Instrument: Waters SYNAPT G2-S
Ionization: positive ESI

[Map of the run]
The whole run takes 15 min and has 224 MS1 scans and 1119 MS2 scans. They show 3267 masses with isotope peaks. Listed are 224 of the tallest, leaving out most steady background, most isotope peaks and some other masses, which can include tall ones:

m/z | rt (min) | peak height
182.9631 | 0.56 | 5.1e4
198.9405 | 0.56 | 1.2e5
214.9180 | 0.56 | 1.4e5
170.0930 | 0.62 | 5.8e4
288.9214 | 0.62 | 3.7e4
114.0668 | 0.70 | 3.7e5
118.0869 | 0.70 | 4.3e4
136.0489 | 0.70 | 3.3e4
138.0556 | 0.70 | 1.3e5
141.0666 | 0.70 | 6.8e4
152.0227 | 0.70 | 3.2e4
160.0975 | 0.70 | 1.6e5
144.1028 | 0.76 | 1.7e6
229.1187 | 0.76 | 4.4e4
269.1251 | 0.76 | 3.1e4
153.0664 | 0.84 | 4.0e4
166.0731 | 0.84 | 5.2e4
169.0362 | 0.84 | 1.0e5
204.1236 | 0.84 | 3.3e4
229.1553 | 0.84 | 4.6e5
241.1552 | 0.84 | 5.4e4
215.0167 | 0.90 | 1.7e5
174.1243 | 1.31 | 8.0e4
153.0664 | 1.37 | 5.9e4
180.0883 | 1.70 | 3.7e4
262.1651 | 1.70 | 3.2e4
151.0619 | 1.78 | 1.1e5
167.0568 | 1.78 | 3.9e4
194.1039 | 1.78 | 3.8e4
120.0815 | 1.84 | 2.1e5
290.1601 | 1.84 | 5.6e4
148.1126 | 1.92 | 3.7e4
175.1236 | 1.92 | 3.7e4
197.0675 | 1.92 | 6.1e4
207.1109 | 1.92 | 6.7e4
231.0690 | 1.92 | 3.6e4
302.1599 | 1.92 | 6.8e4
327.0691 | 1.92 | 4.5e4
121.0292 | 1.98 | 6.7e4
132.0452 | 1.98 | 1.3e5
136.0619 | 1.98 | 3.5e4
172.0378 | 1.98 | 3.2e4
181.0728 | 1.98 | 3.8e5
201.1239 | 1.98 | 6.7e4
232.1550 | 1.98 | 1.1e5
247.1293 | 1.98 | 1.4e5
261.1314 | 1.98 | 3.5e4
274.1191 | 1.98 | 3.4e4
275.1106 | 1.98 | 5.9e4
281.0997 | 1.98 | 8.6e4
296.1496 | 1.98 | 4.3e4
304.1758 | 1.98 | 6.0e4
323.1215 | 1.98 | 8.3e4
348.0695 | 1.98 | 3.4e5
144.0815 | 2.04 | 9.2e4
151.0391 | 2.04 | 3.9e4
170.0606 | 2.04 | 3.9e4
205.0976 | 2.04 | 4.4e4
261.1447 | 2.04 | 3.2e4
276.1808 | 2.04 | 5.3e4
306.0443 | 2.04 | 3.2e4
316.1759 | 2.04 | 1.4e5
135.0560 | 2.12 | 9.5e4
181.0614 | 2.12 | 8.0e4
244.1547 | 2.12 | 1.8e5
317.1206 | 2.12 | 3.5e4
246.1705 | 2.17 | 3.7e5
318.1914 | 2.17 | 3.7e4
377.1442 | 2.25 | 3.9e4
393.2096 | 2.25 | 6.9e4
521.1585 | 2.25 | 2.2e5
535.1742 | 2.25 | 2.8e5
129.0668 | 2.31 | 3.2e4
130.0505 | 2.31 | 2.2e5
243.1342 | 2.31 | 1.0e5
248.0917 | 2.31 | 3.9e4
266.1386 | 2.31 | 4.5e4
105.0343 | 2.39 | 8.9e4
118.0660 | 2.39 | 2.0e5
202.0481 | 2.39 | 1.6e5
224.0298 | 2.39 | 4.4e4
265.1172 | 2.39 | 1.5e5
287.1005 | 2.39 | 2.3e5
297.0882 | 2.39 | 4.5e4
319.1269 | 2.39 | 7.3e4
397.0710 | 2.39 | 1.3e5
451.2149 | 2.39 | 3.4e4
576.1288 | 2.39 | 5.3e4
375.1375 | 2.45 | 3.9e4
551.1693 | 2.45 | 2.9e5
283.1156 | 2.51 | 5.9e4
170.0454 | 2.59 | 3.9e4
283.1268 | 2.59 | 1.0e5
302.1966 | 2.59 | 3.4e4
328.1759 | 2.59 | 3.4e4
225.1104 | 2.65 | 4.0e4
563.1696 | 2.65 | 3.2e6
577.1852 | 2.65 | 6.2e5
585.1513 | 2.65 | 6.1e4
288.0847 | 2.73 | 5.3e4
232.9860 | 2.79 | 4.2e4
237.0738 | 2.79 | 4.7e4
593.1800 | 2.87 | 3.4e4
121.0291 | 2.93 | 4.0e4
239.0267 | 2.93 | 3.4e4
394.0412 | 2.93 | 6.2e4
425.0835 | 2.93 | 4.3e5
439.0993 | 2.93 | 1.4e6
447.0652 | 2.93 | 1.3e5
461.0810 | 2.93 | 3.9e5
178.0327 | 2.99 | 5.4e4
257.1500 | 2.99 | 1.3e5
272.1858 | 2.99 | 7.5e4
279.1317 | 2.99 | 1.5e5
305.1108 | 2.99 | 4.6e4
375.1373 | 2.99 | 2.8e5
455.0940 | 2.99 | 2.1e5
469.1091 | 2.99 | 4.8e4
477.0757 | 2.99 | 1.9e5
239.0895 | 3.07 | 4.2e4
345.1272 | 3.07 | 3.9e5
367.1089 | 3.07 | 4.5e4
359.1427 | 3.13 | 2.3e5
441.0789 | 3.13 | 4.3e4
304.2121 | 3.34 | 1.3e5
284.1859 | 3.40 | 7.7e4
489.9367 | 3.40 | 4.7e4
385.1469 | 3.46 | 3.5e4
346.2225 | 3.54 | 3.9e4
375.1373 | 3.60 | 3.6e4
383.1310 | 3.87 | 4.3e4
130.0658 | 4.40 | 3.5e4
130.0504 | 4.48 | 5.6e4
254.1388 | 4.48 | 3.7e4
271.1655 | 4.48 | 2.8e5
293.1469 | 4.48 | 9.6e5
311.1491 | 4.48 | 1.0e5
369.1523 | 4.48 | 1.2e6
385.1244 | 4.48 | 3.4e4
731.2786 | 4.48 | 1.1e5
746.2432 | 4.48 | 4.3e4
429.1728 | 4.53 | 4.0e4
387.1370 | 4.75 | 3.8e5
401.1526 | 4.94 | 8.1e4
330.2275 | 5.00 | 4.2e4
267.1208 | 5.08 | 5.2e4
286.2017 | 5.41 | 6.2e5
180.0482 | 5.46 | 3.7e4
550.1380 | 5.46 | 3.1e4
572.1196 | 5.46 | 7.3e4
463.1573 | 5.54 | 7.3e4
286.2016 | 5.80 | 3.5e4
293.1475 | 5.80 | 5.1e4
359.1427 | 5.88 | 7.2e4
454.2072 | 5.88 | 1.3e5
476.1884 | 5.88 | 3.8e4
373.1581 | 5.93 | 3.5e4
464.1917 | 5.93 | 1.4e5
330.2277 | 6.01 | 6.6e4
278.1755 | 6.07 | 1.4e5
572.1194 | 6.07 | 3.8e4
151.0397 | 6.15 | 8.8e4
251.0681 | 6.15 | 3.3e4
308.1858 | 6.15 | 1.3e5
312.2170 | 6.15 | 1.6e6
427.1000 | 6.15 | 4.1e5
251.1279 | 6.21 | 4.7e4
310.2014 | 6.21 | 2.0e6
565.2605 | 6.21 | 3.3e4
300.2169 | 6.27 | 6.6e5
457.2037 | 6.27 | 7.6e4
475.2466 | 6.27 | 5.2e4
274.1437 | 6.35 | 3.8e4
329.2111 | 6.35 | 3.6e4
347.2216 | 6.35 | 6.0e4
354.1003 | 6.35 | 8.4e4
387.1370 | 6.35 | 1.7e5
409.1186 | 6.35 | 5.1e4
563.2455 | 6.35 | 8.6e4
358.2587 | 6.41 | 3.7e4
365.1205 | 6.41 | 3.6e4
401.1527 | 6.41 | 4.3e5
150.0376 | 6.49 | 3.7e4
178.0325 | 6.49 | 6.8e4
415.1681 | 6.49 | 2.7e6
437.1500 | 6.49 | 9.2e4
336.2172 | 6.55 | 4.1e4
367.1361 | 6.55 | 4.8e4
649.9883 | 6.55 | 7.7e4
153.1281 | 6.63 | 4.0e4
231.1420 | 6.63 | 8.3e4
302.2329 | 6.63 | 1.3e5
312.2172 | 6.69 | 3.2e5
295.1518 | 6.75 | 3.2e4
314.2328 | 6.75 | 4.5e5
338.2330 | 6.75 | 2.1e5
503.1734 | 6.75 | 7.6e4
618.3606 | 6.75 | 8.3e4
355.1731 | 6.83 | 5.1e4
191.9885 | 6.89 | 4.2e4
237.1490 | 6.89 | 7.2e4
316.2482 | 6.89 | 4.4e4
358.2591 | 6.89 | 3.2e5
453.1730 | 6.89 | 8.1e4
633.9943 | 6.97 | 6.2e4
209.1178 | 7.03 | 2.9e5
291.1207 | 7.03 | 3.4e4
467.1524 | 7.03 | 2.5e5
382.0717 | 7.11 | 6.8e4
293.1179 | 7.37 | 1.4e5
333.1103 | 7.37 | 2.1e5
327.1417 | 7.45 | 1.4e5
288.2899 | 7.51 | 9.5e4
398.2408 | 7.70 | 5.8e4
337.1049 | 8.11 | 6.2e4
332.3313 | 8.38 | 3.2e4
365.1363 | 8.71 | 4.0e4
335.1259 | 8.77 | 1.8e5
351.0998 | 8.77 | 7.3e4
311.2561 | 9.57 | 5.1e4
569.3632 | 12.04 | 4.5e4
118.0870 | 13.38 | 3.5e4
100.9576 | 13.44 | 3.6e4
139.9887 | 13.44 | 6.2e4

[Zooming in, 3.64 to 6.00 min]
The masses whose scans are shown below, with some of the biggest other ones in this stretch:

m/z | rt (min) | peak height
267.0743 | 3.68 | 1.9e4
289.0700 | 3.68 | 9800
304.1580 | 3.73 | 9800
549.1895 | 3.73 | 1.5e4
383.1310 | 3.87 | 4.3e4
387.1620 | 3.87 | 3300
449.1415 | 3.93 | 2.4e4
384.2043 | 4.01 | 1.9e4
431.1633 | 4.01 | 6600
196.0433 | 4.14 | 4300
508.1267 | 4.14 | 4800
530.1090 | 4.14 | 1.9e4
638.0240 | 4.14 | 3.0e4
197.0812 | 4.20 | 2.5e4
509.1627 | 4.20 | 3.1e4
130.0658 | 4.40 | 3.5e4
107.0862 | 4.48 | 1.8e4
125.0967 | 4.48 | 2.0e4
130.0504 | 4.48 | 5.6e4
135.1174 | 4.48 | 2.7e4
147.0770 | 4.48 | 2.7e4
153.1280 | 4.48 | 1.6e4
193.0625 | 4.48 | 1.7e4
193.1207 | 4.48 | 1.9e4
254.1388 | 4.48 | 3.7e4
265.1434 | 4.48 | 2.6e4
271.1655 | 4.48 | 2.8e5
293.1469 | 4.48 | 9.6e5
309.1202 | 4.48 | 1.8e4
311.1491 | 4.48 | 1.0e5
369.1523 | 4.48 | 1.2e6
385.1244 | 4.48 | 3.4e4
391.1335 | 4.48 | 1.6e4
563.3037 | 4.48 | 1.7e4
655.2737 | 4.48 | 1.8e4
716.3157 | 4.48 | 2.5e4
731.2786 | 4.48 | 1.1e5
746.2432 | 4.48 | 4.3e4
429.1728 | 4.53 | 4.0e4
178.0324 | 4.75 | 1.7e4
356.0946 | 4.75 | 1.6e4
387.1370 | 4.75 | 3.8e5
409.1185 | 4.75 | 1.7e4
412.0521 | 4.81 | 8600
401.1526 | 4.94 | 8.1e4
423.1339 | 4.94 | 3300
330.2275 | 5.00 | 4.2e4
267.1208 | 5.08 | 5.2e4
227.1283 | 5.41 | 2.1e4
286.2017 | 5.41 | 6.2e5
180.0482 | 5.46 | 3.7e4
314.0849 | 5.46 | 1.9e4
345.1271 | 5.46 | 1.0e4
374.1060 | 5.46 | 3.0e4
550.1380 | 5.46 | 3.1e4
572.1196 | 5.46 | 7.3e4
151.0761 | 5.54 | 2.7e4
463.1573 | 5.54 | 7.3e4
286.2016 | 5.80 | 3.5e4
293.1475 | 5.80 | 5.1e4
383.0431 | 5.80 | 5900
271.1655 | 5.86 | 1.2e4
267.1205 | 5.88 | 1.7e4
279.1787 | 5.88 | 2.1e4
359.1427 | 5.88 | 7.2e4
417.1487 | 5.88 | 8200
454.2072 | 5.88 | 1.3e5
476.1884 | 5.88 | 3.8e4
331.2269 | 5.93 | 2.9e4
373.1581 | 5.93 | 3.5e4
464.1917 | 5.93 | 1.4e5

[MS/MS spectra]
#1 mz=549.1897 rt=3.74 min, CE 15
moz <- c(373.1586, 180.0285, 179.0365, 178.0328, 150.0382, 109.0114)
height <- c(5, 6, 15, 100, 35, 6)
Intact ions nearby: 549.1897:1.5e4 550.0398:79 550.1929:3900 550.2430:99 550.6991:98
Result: Formula candidates: C26H33N2O9S+ 0.10. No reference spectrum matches.

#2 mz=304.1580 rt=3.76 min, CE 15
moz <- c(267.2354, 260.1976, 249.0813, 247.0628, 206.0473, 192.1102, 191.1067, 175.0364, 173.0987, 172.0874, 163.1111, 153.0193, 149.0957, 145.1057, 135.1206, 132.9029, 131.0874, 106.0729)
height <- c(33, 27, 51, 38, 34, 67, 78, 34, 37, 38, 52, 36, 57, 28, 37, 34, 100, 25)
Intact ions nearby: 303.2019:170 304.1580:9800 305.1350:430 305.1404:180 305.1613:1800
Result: No confident formula. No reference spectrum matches.

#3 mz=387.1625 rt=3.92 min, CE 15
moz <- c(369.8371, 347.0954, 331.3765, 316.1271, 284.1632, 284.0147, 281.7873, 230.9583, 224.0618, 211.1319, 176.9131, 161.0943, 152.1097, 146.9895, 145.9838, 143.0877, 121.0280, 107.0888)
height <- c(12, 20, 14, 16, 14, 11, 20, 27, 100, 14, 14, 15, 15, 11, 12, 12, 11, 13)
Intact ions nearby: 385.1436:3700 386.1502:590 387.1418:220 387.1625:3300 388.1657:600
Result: Tentative composition C16H28NaO9+. This ion alone may not settle the call. Much of the strong signal is not assigned to this ion.

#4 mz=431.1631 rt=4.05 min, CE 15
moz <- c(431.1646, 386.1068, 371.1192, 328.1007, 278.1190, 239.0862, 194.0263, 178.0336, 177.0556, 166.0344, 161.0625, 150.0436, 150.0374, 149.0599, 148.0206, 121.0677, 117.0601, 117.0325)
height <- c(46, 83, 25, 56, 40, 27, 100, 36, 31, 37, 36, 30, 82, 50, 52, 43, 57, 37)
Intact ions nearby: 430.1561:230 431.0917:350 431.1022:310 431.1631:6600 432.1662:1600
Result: Mass differences fit C2H7N to 386.1068. Formula candidates: C22H27N2O5S+ 0.42. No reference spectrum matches.

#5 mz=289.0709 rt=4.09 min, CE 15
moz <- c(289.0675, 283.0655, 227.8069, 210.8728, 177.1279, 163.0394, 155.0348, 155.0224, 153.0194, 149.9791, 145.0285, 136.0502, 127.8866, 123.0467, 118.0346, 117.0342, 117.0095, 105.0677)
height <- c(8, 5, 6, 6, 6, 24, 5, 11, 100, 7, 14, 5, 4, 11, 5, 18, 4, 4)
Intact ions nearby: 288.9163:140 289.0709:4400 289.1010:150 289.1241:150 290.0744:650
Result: [M+H]+ of C15H12O6; a weak lead is Eriodictyol, O=C1CC(c2ccc(O)c(O)c2)Oc2cc(O)cc(O)c21 or something close to it.
Ranked candidates for C15H12O6 [M+H]+: Eriodictyol, O=C1CC(c2ccc(O)c(O)c2)Oc2cc(O)cc(O)c21 18% | O=C1CC(c2ccc(O)c(O)c2)Oc2ccc(O)c(O)c21 5% | steppogenin, O=C1CC(c2ccc(O)cc2O)Oc2cc(O)cc(O)c21 3% | something else 74%
Fragment ions: 289.0675 = C15H13O6+ precursor | 163.0394 = C9H7O3+ | 155.0348 = C7H7O4+ | 153.0194 = C7H5O4+ | 145.0285 = C9H5O2+ | 117.0342 = C8H5O+

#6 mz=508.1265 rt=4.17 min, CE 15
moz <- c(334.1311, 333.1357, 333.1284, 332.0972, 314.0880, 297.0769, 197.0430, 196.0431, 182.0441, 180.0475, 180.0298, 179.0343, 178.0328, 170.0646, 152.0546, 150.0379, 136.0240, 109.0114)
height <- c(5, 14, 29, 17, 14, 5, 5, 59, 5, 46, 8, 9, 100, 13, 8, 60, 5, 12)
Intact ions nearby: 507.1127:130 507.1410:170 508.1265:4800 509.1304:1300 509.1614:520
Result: Mass differences fit C6H8O6 to 332.0972. Formula candidates: C23H26NO10S+ 0.36. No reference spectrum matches.

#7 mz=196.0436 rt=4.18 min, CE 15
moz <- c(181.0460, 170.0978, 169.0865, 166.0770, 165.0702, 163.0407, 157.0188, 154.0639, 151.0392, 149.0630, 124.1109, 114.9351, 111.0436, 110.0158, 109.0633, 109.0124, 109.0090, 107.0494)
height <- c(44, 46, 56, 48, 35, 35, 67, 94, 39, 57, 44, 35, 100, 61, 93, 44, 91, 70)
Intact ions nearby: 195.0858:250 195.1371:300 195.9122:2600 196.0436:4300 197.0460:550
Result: Tentative composition C9H10NO2S+. The call may need more than this one scan. Much of the strong signal is not assigned to this ion. The spectrum may be mixed.

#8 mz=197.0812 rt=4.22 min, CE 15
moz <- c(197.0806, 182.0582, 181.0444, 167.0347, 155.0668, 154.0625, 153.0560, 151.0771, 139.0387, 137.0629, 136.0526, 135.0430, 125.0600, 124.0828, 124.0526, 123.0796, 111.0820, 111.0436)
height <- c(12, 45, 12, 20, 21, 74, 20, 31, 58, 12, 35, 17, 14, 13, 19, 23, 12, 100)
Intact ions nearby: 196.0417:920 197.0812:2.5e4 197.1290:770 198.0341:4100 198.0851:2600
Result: Ion C10H13O4+, likely [M+H]+ of C10H12O4; structure open.
Ranked candidates for C10H12O4 [M+H]+: p-Benzoquinone, 2,5-dimethoxy-3,6-dimethyl-, COC1=C(C)C(=O)C(OC)=C(C)C1=O 20% | 2,6-dimethoxy-3,5-dimethylcyclohexa-2,5-diene-1,4-dione, COC1=C(C)C(=O)C(C)=C(OC)C1=O 19% | Aurantiogliocladin, COC1=C(OC)C(=O)C(C)=C(C)C1=O 11% | 4,5-dimethoxy-3,6-dimethylcyclohexa-3,5-diene-1,2-dione, COC1=C(C)C(=O)C(=O)C(C)=C1OC 10% | something else 40%
Fragment ions: 197.0806 = C10H13O4+ precursor | 167.0347 = C8H7O4+ | 153.0560 = C8H9O3+ | 139.0387 = C7H7O3+ | 135.0430 = C8H7O2+ | 125.0600 = C7H9O2+ | 123.0796 = C8H11O+ | 111.0436 = C6H7O2+

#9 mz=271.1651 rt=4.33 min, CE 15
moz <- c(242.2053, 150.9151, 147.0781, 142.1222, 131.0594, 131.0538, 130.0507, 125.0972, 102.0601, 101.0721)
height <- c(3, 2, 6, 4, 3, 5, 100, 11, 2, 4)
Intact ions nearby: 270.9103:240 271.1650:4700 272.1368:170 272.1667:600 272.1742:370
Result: Ion C13H23N2O4+, likely [M+H]+ of C13H22N2O4; structure open.
Fragment ions: 130.0507 = C5H8NO3+ | 125.0972 = C8H13O+

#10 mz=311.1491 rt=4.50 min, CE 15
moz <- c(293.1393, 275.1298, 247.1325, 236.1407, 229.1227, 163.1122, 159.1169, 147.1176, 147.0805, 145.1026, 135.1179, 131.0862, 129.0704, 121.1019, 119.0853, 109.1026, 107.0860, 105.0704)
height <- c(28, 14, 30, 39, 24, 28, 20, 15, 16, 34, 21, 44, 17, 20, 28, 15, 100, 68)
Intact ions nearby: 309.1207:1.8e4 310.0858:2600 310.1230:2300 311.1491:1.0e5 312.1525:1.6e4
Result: Ion C16H23O6+, likely [M+H]+ of C16H22O6; structure open.
Fragment ions: 293.1393 = C16H21O5+ | 275.1298 = C16H19O4+ | 247.1325 = C15H19O3+ | 229.1227 = C15H17O2+ | 163.1122 = C11H15O+ | 159.1169 = C12H15+ | 147.1176 = C11H15+ | 147.0805 = C10H11O+ | 145.1026 = C11H13+ | 135.1179 = C10H15+ | 131.0862 = C10H11+ | 129.0704 = C10H9+ | 121.1019 = C9H13+ | 119.0853 = C9H11+ | 109.1026 = C8H13+ | 107.0860 = C8H11+ | 105.0704 = C8H9+

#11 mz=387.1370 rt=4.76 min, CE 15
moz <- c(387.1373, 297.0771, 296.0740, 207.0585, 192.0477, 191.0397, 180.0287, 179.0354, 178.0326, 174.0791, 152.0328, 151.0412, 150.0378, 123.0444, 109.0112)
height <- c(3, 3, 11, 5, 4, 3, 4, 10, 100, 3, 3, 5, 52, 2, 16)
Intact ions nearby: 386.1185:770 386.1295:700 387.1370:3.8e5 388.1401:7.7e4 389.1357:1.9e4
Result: [M+H]+ of C20H22N2O4S, probably CNCCN1C(=O)C(OC(C)=O)C(c2ccc(O)cc2)Sc2ccccc21.
Ranked candidates for C20H22N2O4S [M+H]+: CNCCN1C(=O)C(OC(C)=O)C(c2ccc(O)cc2)Sc2ccccc21 73% | something else 27%
Fragment ions: 387.1373 = C20H23N2O4S+ precursor | 296.0740 = C17H14NO2S+ | 207.0585 = C10H11N2OS+ | 180.0287 = C8H6NO4+ | 178.0326 = C9H8NOS+ | 150.0378 = C8H8NS+ | 109.0112 = C6H5S+

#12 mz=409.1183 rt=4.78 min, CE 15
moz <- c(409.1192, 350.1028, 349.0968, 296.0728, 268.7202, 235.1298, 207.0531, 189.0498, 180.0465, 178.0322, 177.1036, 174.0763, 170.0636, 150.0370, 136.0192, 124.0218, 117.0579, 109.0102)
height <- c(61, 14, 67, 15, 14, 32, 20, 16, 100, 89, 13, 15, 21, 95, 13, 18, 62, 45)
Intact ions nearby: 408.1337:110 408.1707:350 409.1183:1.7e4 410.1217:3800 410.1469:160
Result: Elutes with scan 11, and together they fit one molecule, C20H22N2O4S, as [M+H]+ there and [M+Na]+ here. Tentatively CNCCN1C(=O)C(OC(C)=O)C(c2ccc(O)cc2)Sc2ccccc21 (C20H22N2O4S, [M+Na]+). This ion alone may not settle the call.
Fragment ions: 409.1192 = C20H22N2NaO4S+ precursor | 349.0968 = C18H18N2NaO2S+ | 207.0531 = C11H8N2NaO+ | 189.0498 = C10H9N2S+ | 178.0322 = C9H8NOS+ | 177.1036 = C10H13N2O+ | 174.0763 = C7H12NO4+ | 170.0636 = C8H12NOS+ | 150.0370 = C8H8NS+ | 124.0218 = C6H6NS+ | 109.0102 = C6H5S+

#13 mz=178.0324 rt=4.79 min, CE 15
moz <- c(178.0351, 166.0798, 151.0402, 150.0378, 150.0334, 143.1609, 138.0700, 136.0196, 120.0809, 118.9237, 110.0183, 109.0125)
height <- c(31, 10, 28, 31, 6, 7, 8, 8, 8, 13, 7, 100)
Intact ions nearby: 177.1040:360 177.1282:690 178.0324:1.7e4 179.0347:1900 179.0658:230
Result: Comes out with scan 11, which has this ion among its fragments, so it may be a piece broken off in the ion source. Going by this scan only: Tentative composition C9H8NOS+. A better scan would help confirm this. Much of the strong signal is not assigned to this ion.

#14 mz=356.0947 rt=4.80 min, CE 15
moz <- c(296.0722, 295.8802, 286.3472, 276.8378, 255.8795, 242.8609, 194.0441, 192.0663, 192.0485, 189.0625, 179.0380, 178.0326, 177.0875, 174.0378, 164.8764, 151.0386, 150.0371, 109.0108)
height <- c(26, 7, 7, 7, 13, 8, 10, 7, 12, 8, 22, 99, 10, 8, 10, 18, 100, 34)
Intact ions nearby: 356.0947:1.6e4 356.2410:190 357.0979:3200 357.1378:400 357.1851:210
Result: Mass differences fit C2H4O2 to 296.0722. Formula candidates: C19H18NO4S+ 0.66. The first would be C19H17NO4S as [M+H]+. Under C19H18NO4S+: assigned product ions: 296.0722 C17H14NO2S+, 194.0441 C9H8NO4+, 192.0663 C10H10NO3+, 192.0485 C10H10NOS+, 178.0326 C9H8NOS+, 174.0378 C10H8NS+, 150.0371 C8H8NS+, 109.0108 C6H5S+. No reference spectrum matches.

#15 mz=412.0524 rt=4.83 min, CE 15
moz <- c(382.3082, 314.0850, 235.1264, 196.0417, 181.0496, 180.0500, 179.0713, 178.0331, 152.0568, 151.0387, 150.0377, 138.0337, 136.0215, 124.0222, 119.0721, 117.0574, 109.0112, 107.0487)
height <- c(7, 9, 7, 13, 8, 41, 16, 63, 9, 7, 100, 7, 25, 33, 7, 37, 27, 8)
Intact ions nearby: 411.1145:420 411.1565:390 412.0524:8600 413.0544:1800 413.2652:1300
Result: Formula candidates: C13H18NO12S+ 0.34. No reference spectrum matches.

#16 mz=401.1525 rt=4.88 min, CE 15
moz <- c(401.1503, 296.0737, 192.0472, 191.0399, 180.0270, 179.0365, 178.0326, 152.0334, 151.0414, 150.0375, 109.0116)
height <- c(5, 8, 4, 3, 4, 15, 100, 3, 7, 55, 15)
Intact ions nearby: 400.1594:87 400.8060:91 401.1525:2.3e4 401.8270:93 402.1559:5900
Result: Tentatively CC(=O)OC1C(=O)N(CCN(C)C)c2ccccc2SC1c1ccc(O)cc1 (C21H24N2O4S, [M+H]+).
Ranked candidates for C21H24N2O4S [M+H]+: CC(=O)OC1C(=O)N(CCN(C)C)c2ccccc2SC1c1ccc(O)cc1 55% | N-Desmethyl Diltiazem, CNCCN1C(=O)C(OC(C)=O)C(c2ccc(OC)cc2)Sc2ccccc21 13% | something else 32%
Fragment ions: 401.1503 = C21H25N2O4S+ precursor | 296.0737 = C17H14NO2S+ | 192.0472 = C10H10NOS+ | 178.0326 = C9H8NOS+ | 150.0375 = C8H8NS+ | 109.0116 = C6H5S+

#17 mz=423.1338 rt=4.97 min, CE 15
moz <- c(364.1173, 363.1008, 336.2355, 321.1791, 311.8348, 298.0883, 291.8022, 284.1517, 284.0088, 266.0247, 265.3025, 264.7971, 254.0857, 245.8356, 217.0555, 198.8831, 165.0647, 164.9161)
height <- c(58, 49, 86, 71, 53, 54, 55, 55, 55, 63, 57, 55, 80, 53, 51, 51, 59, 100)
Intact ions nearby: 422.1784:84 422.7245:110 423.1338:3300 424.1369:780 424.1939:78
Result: Comes out with scan 16, and the two masses fit one molecule, C21H24N2O4S, as [M+H]+ there and [M+Na]+ here. That would make the ion C21H24N2NaO4S+.

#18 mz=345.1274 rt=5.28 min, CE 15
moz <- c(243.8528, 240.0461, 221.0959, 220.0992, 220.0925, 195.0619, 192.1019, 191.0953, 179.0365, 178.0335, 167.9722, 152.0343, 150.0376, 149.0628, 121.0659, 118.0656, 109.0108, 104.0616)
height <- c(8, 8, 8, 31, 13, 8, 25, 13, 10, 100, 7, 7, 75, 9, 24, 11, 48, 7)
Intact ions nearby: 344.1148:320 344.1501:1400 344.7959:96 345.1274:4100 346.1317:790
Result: Tentative composition C18H21N2O3S+.
Ranked candidates for C18H20N2O3S [M+H]+: CNCCN1C(=O)C(O)C(c2ccc(O)cc2)Sc2ccccc21 9% | COc1ccc(C2Sc3ccccc3N(CCN)C(=O)C2O)cc1 (in silico) 4% | something else 87%
Fragment ions: 240.0461 = C14H10NOS+ | 192.1019 = C11H14NO2+ | 178.0335 = C9H8NOS+ | 152.0343 = C7H6NO3+ | 150.0376 = C8H8NS+ | 149.0628 = C6H13O2S+ | 121.0659 = C8H9O+ | 118.0656 = C8H8N+ | 109.0108 = C6H5S+

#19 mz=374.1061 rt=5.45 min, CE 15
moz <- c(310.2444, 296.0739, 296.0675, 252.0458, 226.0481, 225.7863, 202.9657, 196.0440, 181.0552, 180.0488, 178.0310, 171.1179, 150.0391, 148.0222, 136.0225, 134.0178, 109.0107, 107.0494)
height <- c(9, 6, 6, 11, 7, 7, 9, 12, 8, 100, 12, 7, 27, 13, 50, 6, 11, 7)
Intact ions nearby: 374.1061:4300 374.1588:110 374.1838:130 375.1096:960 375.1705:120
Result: Formula candidates: C19H20NO5S+ 0.62. The first would be C19H19NO5S as [M+H]+. Under C19H20NO5S+: fragment formulas: 296.0739 C17H14NO2S+, 226.0481 C13H8NO3+, 196.0440 C9H10NO2S+, 180.0488 C9H10NOS+, 178.0310 C9H8NOS+, 171.1179 C13H15+, 150.0391 C4H8NO5+, 148.0222 C8H6NS+, 136.0225 C7H6NS+, 109.0107 C6H5S+, 107.0494 C7H7O+. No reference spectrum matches.

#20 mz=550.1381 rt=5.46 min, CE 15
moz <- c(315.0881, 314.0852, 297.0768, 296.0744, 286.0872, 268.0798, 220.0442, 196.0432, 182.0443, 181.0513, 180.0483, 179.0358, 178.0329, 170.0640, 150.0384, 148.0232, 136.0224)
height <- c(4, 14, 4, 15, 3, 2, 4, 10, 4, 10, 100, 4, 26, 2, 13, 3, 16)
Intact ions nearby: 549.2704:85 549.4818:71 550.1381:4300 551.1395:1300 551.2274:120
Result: Formula candidates: C25H28NO11S+ 0.40. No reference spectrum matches.

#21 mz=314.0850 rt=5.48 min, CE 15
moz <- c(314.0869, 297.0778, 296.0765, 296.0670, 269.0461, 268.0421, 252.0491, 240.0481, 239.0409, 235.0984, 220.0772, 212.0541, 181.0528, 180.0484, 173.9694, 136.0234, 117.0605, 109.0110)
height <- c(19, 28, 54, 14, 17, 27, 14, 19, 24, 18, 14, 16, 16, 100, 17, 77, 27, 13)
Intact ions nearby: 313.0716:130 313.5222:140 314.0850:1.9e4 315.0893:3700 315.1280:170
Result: Tentative composition C17H16NO3S+.
Ranked candidates for C17H15NO3S [M+H]+: CCn1cc(C(=O)O)c(=O)c2c(-c3ccccc3)c(C)sc21 18% | something else 82%
Fragment ions: 314.0869 = C17H16NO3S+ precursor | 296.0765 = C17H14NO2S+ | 268.0421 = C15H10NO2S+ | 252.0491 = C15H10NOS+ | 240.0481 = C14H10NOS+ | 220.0772 = C15H10NO+ | 212.0541 = C13H10NS+ | 180.0484 = C9H10NOS+ | 109.0110 = C6H5S+

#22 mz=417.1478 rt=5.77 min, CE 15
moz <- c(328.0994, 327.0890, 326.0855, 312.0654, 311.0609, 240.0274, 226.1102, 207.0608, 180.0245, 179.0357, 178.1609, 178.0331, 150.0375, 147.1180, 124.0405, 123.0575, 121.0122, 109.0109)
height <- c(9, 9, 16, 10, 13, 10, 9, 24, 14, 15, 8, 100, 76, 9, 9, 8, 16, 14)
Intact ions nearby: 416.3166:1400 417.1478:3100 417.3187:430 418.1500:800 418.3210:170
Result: Ion C21H25N2O5S+, likely [M+H]+ of C21H24N2O5S; structure open.
Ranked candidates for C21H24N2O5S [M+H]+: COc1ccc(C2Sc3ccccc3N(CCN(C)O)C(=O)C2OC(C)=O)cc1 21% | something else 79%
Fragment ions: 328.0994 = C18H18NO3S+ | 326.0855 = C18H16NO3S+ | 178.0331 = C9H8NOS+ | 150.0375 = C8H8NS+ | 147.1180 = C11H15+ | 124.0405 = C6H6NO2+ | 123.0575 = C3H11N2OS+ | 109.0109 = C6H5S+

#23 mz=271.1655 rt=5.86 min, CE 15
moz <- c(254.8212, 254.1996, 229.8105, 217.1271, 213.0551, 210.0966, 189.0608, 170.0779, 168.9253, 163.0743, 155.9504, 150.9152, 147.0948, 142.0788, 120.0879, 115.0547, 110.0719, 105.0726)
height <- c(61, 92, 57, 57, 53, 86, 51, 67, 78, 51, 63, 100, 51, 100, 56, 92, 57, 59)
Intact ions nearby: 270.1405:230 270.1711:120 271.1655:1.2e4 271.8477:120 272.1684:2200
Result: Tentative composition C13H23N2O4+. A better scan would help confirm this. Much of the strong signal is not assigned to this ion.

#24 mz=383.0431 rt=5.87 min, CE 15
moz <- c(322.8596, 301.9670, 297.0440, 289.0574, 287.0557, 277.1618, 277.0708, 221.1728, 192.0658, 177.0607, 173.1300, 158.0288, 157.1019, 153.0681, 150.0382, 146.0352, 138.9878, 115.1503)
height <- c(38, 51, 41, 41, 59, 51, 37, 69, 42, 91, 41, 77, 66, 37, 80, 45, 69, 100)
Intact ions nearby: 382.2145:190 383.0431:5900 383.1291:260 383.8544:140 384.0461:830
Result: The ion is C16H15O9S+. A better scan would help confirm this.

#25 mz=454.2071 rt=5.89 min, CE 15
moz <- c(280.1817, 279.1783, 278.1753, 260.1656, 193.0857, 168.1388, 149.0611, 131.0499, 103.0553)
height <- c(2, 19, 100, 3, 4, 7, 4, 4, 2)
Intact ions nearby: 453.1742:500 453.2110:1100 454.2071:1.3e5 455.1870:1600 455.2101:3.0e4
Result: Ion C22H32NO9+, likely [M+H]+ of C22H31NO9; structure open.
Ranked candidates for C22H31NO9 [M+H]+: O=C(O)C1OC(Oc2cc(CCCCC(=O)N3CCCCC3)ccc2O)C(O)C(O)C1O (in silico) 8% | O=C(O)C1OC(Oc2ccc(CCCCC(=O)N3CCCCC3)cc2O)C(O)C(O)C1O (in silico) 8% | something else 84%
Fragment ions: 278.1753 = C16H24NO3+ | 168.1388 = C10H18NO+ | 131.0499 = C9H7O+

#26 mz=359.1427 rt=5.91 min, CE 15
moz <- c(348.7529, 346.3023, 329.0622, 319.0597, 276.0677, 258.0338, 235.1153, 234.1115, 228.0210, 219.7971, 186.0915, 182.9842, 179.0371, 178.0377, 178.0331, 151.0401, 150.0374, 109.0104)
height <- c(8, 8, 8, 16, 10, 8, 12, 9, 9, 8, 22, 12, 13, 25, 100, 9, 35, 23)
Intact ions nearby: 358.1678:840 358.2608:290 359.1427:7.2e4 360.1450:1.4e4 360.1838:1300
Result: Tentative composition C19H23N2O3S+. The call may need more than this one scan.
Ranked candidates for C19H22N2O3S [M+H]+: CNCCN1C(=O)C(O)C(c2ccc(OC)cc2)Sc2ccccc21 36% | Deacetyl-O-demethyldiltiazem, CN(C)CCN1C(=O)C(O)C(c2ccc(O)cc2)Sc2ccccc21 17% | something else 47%
Fragment ions: 276.0677 = C14H14NO3S+ | 235.1153 = C14H19OS+ | 234.1115 = C13H16NO3+ | 186.0915 = C12H12NO+ | 178.0331 = C9H8NOS+ | 150.0374 = C8H8NS+ | 109.0104 = C6H5S+

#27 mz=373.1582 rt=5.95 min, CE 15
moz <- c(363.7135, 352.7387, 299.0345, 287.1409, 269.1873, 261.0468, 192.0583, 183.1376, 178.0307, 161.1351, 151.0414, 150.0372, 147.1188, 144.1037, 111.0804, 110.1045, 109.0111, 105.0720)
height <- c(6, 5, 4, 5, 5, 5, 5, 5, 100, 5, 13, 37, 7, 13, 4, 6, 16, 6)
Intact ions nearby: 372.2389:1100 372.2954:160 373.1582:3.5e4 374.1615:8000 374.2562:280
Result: [M+H]+ of C20H24N2O3S, probably Desacetyldiltiazem, COc1ccc(C2Sc3ccccc3N(CCN(C)C)C(=O)C2O)cc1. Likely class: Benzothiazepines.
Ranked candidates for C20H24N2O3S [M+H]+: Desacetyldiltiazem, COc1ccc(C2Sc3ccccc3N(CCN(C)C)C(=O)C2O)cc1 76% | something else 24%
Fragment ions: 183.1376 = C11H19O2+ | 178.0307 = C9H8NOS+ | 150.0372 = C8H8NS+ | 111.0804 = C7H11O+ | 109.0111 = C6H5S+ | 105.0720 = C5H13S+

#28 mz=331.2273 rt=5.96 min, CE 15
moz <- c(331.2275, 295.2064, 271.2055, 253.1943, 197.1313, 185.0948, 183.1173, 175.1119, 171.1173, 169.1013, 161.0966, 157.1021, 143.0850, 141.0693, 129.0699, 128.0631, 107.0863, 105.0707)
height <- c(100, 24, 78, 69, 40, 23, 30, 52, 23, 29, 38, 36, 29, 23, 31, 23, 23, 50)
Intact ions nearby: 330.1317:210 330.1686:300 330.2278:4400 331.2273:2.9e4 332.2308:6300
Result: The ion is C21H31O3+.
Fragment ions: 331.2275 = C21H31O3+ precursor | 295.2064 = C21H27O+ | 271.2055 = C19H27O+ | 253.1943 = C19H25+ | 197.1313 = C15H17+ | 185.0948 = C13H13O+ | 183.1173 = C14H15+ | 175.1119 = C12H15O+ | 171.1173 = C13H15+ | 169.1013 = C13H13+ | 161.0966 = C11H13O+ | 157.1021 = C12H13+ | 143.0850 = C11H11+ | 141.0693 = C11H9+ | 129.0699 = C10H9+ | 107.0863 = C8H11+ | 105.0707 = C8H9+

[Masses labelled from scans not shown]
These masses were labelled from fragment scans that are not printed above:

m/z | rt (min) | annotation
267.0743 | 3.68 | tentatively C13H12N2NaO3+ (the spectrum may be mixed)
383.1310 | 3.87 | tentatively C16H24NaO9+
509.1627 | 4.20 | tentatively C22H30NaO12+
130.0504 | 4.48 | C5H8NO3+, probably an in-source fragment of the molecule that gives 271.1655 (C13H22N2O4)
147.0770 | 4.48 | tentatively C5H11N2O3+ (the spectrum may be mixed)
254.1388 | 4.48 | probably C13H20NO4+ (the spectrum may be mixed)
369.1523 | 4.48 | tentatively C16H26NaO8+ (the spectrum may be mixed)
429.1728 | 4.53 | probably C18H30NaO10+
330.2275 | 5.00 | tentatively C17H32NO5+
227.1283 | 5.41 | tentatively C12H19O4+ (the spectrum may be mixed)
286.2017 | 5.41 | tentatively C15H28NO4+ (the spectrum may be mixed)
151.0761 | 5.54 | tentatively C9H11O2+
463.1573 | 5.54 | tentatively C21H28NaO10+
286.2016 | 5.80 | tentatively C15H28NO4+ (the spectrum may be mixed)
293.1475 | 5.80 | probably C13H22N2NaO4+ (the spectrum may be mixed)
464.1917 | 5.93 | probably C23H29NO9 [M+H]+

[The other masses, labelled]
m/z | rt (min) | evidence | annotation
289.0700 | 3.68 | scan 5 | tentatively Eriodictyol or an isomer, C15H12O6 [M+H]+
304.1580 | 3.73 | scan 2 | unknown
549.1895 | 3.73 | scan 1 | unknown
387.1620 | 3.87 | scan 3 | tentatively C16H28NaO9+ (the spectrum may be mixed)
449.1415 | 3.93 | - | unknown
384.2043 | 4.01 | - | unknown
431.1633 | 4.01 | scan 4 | unknown
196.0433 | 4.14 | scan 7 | tentatively C9H10NO2S+ (the spectrum may be mixed)
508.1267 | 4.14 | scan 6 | unknown
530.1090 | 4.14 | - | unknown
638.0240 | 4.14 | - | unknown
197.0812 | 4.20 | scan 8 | probably C10H12O4 [M+H]+
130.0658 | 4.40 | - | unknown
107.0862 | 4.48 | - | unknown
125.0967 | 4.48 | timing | probably an in-source fragment of the molecule that gives 271.1655 (C13H22N2O4)
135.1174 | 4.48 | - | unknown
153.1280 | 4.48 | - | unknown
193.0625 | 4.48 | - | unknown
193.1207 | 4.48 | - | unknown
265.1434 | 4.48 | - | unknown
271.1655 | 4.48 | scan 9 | probably C13H22N2O4 [M+H]+
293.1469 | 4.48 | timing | probably [M+Na]+ of the molecule that gives 271.1655 (C13H22N2O4)
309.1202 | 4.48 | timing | probably [M+K]+ of the molecule that gives 271.1655 (C13H22N2O4)
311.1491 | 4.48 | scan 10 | probably C16H22O6 [M+H]+
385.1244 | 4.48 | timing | probably [M+K]+ of the molecule that gives 369.1523 (tentatively C16H26O8)
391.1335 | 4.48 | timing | probably [M+2Na-H]+ of the molecule that gives 369.1523 (tentatively C16H26O8)
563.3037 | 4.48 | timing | probably [2M+Na]+ of the molecule that gives 271.1655 (C13H22N2O4)
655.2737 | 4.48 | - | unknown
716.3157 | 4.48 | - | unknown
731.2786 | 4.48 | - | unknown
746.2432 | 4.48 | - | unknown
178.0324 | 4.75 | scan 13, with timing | C9H8NOS+, probably an in-source fragment of the molecule that gives 387.1370 (C20H22N2O4S)
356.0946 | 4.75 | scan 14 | unknown
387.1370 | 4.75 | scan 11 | likely CNCCN1C(=O)C(OC(C)=O)C(c2ccc(O)cc2)Sc2ccccc21, C20H22N2O4S [M+H]+
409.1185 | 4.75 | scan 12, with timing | probably [M+Na]+ of the molecule that gives 387.1370 (C20H22N2O4S)
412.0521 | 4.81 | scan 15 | unknown
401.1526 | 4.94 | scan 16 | tentatively CC(=O)OC1C(=O)N(CCN(C)C)c2ccccc2SC1c1ccc(O)cc1, C21H24N2O4S [M+H]+
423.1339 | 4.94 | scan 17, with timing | probably [M+Na]+ of the molecule that gives 401.1526 (C21H24N2O4S)
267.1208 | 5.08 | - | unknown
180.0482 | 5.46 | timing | probably an in-source fragment of the molecule that gives 314.0849 (tentatively C17H16NO3S+)
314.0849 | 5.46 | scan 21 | tentatively C17H16NO3S+
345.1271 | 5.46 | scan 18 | tentatively C18H21N2O3S+
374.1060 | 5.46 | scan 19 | unknown
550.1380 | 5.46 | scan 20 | unknown
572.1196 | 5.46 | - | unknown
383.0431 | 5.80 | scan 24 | probably C16H15O9S+
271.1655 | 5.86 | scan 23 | tentatively C13H23N2O4+ (the spectrum may be mixed)
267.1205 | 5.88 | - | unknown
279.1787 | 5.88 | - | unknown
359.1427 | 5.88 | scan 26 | tentatively C19H23N2O3S+
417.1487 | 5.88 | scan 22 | probably C21H24N2O5S [M+H]+
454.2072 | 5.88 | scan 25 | probably C22H31NO9 [M+H]+
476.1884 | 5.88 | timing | probably [M+Na]+ of the molecule that gives 454.2072 (C22H31NO9)
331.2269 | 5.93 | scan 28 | C21H31O3+
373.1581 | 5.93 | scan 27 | likely Desacetyldiltiazem, C20H24N2O3S [M+H]+

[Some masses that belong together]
- At 4.48 min, 6 masses probably come from one molecule, C13H22N2O4: 271.1655 [M+H]+, 293.1469 [M+Na]+, 309.1202 [M+K]+, 563.3037 [2M+Na]+, 125.0967 fragment and 130.0504 fragment.
- At 4.48 min, 3 masses probably come from one molecule, C16H26O8: 369.1523 [M+Na]+, 385.1244 [M+K]+ and 391.1335 [M+2Na-H]+.
- At 4.75 min, 3 masses probably come from one molecule, likely CNCCN1C(=O)C(OC(C)=O)C(c2ccc(O)cc2)Sc2ccccc21 (C20H22N2O4S): 387.1370 [M+H]+, 409.1185 [M+Na]+ and 178.0324 fragment.
- At 4.94 min, 2 masses probably come from one molecule, tentatively CC(=O)OC1C(=O)N(CCN(C)C)c2ccccc2SC1c1ccc(O)cc1 (C21H24N2O4S): 401.1526 [M+H]+ and 423.1339 [M+Na]+.
- At 5.88 min, 2 masses probably come from one molecule, C22H31NO9: 454.2072 [M+H]+ and 476.1884 [M+Na]+.